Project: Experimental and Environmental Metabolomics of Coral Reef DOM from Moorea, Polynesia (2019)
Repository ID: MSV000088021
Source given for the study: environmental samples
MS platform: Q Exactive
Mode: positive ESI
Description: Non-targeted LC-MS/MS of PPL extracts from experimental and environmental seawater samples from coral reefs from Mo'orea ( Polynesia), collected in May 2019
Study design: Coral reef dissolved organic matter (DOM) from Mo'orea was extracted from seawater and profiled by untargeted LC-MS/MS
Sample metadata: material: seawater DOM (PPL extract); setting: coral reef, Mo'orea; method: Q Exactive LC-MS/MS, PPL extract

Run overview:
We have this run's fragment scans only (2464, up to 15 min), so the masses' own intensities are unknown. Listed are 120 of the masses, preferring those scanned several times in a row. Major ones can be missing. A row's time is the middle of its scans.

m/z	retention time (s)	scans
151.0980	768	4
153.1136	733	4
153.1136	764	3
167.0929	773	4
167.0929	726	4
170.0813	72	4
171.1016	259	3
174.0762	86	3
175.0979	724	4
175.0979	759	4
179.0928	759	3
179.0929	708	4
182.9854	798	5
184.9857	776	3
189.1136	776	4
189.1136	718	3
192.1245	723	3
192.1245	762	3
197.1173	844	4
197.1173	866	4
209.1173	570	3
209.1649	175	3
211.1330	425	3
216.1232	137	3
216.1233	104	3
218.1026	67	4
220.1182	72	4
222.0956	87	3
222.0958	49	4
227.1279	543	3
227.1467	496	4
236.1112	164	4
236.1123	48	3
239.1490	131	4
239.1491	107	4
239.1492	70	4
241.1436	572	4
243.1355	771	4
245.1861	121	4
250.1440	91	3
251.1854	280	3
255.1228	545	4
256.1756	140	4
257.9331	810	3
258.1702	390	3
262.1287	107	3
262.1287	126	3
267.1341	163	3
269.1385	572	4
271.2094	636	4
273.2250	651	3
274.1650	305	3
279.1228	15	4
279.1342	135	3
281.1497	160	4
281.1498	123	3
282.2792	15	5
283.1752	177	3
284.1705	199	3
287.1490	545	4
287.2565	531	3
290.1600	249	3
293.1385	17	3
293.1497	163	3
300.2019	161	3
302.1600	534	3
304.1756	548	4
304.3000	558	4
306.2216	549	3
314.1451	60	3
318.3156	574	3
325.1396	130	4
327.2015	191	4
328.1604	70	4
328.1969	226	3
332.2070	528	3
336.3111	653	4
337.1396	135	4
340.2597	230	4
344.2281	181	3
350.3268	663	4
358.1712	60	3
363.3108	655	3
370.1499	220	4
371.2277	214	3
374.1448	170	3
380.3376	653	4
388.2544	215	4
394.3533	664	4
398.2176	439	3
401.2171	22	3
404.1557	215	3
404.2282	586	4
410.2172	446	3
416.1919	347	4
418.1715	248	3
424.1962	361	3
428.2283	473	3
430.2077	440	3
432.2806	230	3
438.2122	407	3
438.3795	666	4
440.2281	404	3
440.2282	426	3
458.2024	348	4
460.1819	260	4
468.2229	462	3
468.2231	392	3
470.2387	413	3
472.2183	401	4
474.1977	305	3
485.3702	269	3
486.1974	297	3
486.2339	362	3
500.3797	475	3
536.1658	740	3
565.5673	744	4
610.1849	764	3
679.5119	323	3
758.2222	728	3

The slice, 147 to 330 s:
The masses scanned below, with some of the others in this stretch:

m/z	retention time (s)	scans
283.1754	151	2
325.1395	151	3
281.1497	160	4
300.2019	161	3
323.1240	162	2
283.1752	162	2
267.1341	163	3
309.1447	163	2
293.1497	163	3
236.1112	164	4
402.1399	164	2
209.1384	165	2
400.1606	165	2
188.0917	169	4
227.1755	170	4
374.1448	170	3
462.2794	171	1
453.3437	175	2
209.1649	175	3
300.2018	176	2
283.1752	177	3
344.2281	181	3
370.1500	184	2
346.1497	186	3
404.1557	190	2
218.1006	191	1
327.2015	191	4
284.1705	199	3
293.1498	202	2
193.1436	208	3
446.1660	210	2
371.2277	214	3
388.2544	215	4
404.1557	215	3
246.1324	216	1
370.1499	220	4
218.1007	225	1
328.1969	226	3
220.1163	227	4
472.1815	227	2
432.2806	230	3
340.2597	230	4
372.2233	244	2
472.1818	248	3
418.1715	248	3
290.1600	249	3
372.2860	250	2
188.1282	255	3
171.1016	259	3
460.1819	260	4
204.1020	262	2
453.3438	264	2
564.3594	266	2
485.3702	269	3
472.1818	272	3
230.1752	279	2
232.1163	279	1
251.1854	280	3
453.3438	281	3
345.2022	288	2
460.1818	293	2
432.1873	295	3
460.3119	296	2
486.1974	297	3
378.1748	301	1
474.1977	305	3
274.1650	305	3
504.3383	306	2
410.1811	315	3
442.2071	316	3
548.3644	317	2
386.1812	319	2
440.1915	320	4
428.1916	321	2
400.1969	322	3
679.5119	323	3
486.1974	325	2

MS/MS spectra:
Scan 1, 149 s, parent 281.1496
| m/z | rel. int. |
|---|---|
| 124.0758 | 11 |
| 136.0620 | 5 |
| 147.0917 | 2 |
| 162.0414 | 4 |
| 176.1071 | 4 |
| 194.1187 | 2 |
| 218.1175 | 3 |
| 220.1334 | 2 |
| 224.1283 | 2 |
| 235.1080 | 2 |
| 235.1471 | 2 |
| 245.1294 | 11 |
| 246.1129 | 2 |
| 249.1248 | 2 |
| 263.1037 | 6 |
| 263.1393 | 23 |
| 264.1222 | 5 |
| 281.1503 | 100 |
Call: Composition C14H21N2O4+; not identified further.

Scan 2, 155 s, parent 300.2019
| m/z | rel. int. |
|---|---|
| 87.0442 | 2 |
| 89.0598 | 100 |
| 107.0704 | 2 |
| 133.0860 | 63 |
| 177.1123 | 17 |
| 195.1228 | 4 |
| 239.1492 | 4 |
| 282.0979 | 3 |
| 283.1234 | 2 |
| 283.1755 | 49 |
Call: C12H26O7, seen as [M+NH4]+; assigned to Hexaethylene glycol, OCCOCCOCCOCCOCCOCCO. Class: Organooxygen compounds.
Structure candidates for C12H26O7 [M+NH4]+, most likely first:
  Hexaethylene glycol, OCCOCCOCCOCCOCCOCCO, p=95%
  something else, p=5%

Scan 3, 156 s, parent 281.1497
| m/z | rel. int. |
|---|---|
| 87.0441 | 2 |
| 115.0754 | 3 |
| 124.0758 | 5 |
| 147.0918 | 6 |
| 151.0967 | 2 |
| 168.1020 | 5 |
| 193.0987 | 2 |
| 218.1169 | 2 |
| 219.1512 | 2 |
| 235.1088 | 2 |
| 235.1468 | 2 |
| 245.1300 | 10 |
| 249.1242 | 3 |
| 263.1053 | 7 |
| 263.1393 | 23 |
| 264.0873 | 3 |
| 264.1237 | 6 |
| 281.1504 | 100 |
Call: Composition C14H21N2O4+; not identified further.

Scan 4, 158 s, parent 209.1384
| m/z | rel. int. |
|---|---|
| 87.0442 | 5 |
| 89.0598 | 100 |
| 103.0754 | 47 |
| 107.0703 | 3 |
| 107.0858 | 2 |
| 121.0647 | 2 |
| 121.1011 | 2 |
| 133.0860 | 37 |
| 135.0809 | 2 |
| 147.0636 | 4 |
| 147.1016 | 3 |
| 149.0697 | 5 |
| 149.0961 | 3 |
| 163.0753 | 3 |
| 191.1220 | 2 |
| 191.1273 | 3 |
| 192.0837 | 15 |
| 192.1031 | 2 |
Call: Likely formula C9H20O5 ([M+H]+, ion C9H21O5+). Class: Organooxygen compounds.

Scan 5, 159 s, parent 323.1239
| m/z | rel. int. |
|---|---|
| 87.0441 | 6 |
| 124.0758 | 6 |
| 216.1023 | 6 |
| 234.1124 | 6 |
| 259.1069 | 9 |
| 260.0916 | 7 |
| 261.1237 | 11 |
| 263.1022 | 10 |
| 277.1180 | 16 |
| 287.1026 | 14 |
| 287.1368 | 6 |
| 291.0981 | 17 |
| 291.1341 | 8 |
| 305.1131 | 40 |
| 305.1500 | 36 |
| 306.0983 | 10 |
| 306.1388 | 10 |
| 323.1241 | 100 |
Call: Composition C15H19N2O6+; not identified further.

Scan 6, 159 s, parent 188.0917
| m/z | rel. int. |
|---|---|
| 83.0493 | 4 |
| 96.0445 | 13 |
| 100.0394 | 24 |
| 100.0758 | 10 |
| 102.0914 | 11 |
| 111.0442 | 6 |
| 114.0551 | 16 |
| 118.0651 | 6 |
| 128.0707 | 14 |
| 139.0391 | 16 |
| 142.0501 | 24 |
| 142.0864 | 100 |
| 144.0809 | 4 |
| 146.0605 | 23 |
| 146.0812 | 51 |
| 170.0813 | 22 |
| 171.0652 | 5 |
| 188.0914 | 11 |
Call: Likely formula C8H13NO4 ([M+H]+, ion C8H14NO4+).

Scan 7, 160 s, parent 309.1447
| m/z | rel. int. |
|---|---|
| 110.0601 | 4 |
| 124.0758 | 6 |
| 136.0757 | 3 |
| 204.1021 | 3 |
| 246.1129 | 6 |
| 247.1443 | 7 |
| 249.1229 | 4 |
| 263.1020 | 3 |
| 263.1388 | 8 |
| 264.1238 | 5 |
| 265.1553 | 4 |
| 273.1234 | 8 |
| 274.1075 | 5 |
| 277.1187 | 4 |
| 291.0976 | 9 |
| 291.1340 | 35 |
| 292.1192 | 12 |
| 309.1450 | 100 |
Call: Composition C15H21N2O5+; not identified further.

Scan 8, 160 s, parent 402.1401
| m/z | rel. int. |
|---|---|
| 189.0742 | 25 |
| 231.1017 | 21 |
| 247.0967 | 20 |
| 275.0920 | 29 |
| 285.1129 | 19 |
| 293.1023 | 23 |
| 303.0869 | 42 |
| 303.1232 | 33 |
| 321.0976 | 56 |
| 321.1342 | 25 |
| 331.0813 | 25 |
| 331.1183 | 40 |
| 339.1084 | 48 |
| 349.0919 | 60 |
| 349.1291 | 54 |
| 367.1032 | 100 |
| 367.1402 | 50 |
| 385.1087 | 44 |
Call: Likely formula C17H20O10 ([M+NH4]+, ion C17H24NO10+).

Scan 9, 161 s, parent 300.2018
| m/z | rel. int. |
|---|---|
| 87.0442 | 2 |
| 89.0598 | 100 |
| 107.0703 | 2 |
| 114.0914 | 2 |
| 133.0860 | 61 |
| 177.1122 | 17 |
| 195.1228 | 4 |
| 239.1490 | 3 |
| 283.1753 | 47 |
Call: C12H26O7, seen as [M+NH4]+; assigned to Hexaethylene glycol, OCCOCCOCCOCCOCCOCCO. Class: Organooxygen compounds.
Structure candidates for C12H26O7 [M+NH4]+, most likely first:
  Hexaethylene glycol, OCCOCCOCCOCCOCCOCCO, p=95%
  something else, p=5%

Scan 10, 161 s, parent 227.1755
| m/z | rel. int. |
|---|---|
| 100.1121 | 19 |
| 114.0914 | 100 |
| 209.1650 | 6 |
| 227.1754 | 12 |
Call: Composition C12H23N2O2+; not identified further.

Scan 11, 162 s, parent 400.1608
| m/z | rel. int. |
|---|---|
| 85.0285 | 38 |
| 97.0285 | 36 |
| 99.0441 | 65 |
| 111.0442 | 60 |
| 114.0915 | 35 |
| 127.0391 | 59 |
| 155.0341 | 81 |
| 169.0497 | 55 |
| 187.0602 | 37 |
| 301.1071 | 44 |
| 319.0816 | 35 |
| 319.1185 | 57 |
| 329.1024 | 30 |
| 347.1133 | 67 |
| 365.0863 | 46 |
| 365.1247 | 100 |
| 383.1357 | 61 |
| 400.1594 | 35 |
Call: Composition C18H26NO9+; not identified further.

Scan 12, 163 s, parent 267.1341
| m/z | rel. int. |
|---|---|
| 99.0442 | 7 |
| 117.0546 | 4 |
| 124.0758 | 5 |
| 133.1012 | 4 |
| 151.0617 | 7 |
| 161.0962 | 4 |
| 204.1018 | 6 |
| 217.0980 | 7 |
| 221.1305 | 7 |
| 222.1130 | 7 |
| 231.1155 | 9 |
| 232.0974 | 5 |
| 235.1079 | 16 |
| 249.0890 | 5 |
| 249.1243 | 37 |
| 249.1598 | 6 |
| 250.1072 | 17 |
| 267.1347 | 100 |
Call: Likely formula C13H18N2O4 ([M+H]+, ion C13H19N2O4+).

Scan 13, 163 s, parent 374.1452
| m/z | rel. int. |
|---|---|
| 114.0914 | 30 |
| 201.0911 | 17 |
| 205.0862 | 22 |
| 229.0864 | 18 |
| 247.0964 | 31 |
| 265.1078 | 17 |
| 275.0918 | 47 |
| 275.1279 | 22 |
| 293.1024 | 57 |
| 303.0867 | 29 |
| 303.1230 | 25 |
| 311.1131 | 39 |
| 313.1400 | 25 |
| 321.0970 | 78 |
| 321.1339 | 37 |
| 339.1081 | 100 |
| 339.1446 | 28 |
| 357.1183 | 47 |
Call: Composition C16H24NO9+; not identified further.

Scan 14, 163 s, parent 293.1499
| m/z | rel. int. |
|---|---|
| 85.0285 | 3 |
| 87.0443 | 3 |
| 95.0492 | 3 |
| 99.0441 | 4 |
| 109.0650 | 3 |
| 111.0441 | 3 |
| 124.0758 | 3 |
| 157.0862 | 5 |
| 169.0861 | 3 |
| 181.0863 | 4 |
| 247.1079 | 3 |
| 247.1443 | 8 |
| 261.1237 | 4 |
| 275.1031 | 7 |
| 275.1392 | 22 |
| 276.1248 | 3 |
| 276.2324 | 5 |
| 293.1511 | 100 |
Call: Composition C15H21N2O4+; not identified further.

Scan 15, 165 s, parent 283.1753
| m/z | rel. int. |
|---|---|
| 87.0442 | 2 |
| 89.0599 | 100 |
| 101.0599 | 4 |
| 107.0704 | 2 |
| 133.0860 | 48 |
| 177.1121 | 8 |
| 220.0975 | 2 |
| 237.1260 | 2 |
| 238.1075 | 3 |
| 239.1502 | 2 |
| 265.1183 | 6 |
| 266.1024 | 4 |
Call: Appears at about the same time as scan 2, and the two masses fit one molecule, C12H26O7, as [M+NH4]+ there and [M+H]+ here. [M+H]+, C12H26O7, OCCOCCOCCOCCOCCOCCO, Hexaethylene glycol [level 2]. Class: Organic oxygen compounds > Organooxygen compounds.

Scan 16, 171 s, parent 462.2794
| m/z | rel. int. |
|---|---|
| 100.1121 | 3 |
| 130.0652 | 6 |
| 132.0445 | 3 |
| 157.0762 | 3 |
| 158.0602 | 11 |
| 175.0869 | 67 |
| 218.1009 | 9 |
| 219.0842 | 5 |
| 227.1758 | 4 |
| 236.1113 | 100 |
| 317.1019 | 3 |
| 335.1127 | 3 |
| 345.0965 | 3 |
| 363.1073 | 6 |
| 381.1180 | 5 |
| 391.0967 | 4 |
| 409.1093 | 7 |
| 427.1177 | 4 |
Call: Tentative formulas, best first: C25H40N3O3S+ 0.24. By mass alone: 130.0652 C9H8N+.

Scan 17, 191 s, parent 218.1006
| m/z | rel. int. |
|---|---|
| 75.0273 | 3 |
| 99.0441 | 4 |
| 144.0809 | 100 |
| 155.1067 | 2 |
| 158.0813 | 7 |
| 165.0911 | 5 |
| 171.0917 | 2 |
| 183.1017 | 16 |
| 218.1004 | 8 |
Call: Tentative formulas, best first: C13H16NS+ 0.22. By mass alone: 158.0813 C7H12NO3+, 144.0809 C10H10N+.

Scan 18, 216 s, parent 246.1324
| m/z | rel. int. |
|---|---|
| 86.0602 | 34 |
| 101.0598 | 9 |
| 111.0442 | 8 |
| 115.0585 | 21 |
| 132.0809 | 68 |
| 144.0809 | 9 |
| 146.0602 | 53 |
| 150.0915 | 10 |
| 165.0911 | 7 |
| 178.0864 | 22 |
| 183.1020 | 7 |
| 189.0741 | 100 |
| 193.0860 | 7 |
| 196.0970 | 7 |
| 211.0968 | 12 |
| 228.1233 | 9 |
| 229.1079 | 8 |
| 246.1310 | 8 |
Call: By mass alone: 144.0809 C10H10N+, 132.0809 C9H10N+, 111.0442 C6H7O2+, 101.0598 C5H9O2+, 86.0602 C4H8NO+.

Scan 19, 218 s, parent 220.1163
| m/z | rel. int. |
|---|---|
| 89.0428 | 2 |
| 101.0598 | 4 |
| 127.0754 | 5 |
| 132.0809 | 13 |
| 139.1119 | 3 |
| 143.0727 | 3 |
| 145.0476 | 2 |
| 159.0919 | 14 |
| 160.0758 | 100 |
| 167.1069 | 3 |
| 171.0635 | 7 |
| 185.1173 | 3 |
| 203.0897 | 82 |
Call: Mass differences fit NH3 to 203.0897. By mass alone: 132.0809 C9H10N+, 127.0754 C7H11O2+.

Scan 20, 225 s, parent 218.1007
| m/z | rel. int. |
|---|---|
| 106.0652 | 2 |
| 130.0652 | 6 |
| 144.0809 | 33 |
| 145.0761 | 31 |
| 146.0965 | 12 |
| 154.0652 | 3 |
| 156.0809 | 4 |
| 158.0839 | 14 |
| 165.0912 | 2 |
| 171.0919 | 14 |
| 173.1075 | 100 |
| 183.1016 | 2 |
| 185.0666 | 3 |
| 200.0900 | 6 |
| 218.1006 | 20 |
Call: By mass alone: 146.0965 C10H12N+, 144.0809 C10H10N+, 130.0652 C9H8N+.

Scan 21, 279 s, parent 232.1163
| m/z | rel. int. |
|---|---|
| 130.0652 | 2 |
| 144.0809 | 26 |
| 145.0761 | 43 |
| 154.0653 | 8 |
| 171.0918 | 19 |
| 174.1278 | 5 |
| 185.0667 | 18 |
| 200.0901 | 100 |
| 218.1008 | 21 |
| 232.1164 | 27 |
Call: Mass differences fit CH4O to 200.0901. By mass alone: 144.0809 C10H10N+.

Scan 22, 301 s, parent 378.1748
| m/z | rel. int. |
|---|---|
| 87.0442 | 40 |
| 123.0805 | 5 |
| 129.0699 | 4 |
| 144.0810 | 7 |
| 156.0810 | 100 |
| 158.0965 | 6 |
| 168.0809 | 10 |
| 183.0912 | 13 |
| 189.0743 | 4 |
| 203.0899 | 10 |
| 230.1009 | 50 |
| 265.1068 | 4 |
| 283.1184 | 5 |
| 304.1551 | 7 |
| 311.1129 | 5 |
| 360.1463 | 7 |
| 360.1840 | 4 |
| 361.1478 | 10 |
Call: Tentative formulas, best first: C20H28NO4S+ 0.12. By mass alone: 158.0965 C11H12N+, 156.0810 C11H10N+, 144.0810 C10H10N+, 87.0442 C4H7O2+.

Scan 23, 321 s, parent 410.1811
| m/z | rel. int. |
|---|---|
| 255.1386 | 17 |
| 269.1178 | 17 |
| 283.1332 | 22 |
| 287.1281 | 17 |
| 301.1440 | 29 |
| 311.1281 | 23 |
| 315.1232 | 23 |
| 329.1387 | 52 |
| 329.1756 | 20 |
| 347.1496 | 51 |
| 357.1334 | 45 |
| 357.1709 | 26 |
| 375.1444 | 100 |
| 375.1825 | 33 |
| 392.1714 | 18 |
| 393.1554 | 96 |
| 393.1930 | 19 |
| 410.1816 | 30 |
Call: Composition C20H28NO8+; not identified further.

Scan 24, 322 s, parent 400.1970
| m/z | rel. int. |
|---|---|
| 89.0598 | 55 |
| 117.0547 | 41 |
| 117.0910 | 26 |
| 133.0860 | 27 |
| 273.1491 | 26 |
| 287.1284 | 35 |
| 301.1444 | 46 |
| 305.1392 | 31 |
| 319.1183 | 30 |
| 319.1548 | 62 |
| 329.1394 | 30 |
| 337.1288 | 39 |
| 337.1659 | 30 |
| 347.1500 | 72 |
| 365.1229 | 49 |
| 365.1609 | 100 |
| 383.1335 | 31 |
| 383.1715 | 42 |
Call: Likely formula C19H26O8 ([M+NH4]+, ion C19H30NO8+).

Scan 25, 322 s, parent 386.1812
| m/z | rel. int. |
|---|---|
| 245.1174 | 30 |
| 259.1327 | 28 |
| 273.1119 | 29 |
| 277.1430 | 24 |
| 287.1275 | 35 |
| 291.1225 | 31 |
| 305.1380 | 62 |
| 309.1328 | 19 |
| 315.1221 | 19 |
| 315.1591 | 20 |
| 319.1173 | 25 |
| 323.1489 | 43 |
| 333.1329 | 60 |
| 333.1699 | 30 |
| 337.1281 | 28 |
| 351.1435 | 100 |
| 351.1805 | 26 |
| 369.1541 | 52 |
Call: Likely formula C18H24O8 ([M+NH4]+, ion C18H28NO8+).

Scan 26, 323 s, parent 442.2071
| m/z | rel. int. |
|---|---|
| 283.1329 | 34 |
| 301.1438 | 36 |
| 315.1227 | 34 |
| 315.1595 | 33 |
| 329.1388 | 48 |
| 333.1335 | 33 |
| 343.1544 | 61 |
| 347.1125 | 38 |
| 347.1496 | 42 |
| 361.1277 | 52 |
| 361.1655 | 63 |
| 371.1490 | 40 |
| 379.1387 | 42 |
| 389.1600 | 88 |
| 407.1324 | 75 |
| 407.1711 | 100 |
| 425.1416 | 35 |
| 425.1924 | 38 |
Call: Likely formula C21H28O9 ([M+NH4]+, ion C21H32NO9+).

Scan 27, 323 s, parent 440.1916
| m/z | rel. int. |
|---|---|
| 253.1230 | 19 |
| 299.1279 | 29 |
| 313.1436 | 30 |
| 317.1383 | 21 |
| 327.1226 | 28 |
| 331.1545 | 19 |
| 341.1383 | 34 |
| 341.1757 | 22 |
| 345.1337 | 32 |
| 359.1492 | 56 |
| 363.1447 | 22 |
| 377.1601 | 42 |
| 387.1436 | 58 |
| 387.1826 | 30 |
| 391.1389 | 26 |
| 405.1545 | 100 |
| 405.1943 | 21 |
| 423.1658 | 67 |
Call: Likely formula C21H26O9 ([M+NH4]+, ion C21H30NO9+).

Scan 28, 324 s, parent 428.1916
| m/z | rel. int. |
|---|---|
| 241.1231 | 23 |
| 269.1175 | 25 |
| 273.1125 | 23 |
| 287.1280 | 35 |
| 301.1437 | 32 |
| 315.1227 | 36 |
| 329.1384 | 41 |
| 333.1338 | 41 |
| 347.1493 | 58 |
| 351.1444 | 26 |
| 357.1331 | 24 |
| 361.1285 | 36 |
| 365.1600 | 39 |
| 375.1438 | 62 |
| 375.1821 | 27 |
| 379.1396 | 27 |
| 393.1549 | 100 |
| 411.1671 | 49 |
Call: Likely formula C20H26O9 ([M+NH4]+, ion C20H30NO9+).

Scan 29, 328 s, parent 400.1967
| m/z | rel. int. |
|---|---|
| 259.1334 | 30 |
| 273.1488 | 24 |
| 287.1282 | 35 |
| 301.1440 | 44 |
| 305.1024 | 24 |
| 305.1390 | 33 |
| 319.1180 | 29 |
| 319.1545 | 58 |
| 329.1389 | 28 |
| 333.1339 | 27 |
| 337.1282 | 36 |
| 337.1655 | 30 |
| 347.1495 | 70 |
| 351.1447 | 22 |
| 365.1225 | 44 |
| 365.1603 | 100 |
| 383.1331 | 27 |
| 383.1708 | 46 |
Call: Likely formula C19H26O8 ([M+NH4]+, ion C19H30NO8+).

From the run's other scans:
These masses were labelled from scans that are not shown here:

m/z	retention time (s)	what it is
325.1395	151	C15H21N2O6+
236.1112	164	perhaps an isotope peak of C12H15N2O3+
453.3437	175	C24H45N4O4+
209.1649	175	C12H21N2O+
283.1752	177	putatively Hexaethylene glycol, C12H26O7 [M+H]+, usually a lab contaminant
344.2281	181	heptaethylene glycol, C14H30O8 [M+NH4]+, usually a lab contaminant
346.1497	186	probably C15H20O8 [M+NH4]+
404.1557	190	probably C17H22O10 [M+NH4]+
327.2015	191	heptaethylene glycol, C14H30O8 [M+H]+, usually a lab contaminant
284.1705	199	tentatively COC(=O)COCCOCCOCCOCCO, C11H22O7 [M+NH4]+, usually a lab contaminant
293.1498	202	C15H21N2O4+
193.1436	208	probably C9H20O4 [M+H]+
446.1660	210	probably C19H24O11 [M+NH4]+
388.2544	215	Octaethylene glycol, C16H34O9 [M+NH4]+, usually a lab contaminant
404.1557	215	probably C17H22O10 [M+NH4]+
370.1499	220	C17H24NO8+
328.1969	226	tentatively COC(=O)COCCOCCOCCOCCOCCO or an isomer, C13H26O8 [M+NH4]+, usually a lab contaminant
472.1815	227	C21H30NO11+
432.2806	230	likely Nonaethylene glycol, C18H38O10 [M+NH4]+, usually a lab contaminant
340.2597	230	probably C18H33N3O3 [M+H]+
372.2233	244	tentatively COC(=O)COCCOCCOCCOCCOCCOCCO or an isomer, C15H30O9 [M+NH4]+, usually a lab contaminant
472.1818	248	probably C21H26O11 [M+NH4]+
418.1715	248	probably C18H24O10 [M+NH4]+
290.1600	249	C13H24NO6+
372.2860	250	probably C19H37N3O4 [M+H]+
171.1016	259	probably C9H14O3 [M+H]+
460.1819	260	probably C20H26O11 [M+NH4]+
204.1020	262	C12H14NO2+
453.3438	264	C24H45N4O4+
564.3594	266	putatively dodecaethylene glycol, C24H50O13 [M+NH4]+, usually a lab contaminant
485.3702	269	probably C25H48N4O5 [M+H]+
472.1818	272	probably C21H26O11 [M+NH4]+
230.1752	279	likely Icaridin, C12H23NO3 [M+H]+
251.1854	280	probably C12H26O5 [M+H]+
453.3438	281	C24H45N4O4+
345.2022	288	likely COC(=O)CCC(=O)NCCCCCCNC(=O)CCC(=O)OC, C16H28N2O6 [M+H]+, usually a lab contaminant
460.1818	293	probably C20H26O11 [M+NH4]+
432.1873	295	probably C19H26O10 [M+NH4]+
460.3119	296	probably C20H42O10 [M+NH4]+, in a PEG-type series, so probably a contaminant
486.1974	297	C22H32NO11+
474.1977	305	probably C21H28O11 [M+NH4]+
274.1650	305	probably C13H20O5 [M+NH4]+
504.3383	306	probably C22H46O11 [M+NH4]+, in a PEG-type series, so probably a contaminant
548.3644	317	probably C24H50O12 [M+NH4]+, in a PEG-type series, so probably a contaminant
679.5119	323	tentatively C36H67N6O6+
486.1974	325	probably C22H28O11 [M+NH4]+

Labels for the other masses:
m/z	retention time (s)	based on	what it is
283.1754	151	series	likely an ethoxylated polymer, in a series with steps of C2H4O
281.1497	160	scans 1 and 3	C14H21N2O4+
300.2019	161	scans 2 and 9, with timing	probably [M+NH4]+ of the molecule that gives 283.1752 (putatively Hexaethylene glycol), usually a lab contaminant
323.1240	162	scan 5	C15H19N2O6+
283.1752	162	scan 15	putatively Hexaethylene glycol, C12H26O7 [M+H]+, usually a lab contaminant
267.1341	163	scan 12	probably C13H18N2O4 [M+H]+
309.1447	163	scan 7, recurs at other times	C15H21N2O5+ (perhaps background, or a peak's tail)
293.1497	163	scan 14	C15H21N2O4+
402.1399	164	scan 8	probably C17H20O10 [M+NH4]+
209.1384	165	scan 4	probably C9H20O5 [M+H]+
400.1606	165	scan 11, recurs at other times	C18H26NO9+ (perhaps background, or a peak's tail)
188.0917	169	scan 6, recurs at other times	probably C8H13NO4 [M+H]+ (perhaps background, or a peak's tail)
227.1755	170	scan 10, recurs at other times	C12H23N2O2+ (perhaps background, or a peak's tail)
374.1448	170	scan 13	C16H24NO9+
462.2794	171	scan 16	unknown
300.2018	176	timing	probably [M+NH4]+ of the molecule that gives 283.1752 (putatively Hexaethylene glycol), usually a lab contaminant
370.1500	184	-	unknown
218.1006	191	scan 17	unknown
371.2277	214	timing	probably [M+H]+ of the molecule that gives 388.2544 (Octaethylene glycol), usually a lab contaminant
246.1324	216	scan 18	unknown
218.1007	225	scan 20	unknown
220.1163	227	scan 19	unknown
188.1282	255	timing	probably [M+NH4]+ of the molecule that gives 171.1016 (C9H14O3)
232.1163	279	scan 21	unknown
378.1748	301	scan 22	unknown
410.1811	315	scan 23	C20H28NO8+
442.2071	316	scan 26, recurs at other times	probably C21H28O9 [M+NH4]+ (perhaps background, or a peak's tail)
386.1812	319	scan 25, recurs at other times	probably C18H24O8 [M+NH4]+ (perhaps background, or a peak's tail)
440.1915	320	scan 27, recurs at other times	probably C21H26O9 [M+NH4]+ (perhaps background, or a peak's tail)
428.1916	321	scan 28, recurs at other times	probably C20H26O9 [M+NH4]+ (perhaps background, or a peak's tail)
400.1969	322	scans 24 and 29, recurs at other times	probably C19H26O8 [M+NH4]+ (perhaps background, or a peak's tail)

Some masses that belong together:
- At 162 s, 2 masses probably come from one molecule, putatively Hexaethylene glycol (C12H26O7), usually a lab contaminant: 283.1752 [M+H]+ and 300.2019 [M+NH4]+.
- At 177 s, 2 masses probably come from one molecule, putatively Hexaethylene glycol (C12H26O7), usually a lab contaminant: 283.1752 [M+H]+ and 300.2018 [M+NH4]+.
- At 215 s, 2 masses probably come from one molecule, Octaethylene glycol (C16H34O9), usually a lab contaminant: 388.2544 [M+NH4]+ and 371.2277 [M+H]+.
- At 259 s, 2 masses probably come from one molecule, C9H14O3: 171.1016 [M+H]+ and 188.1282 [M+NH4]+.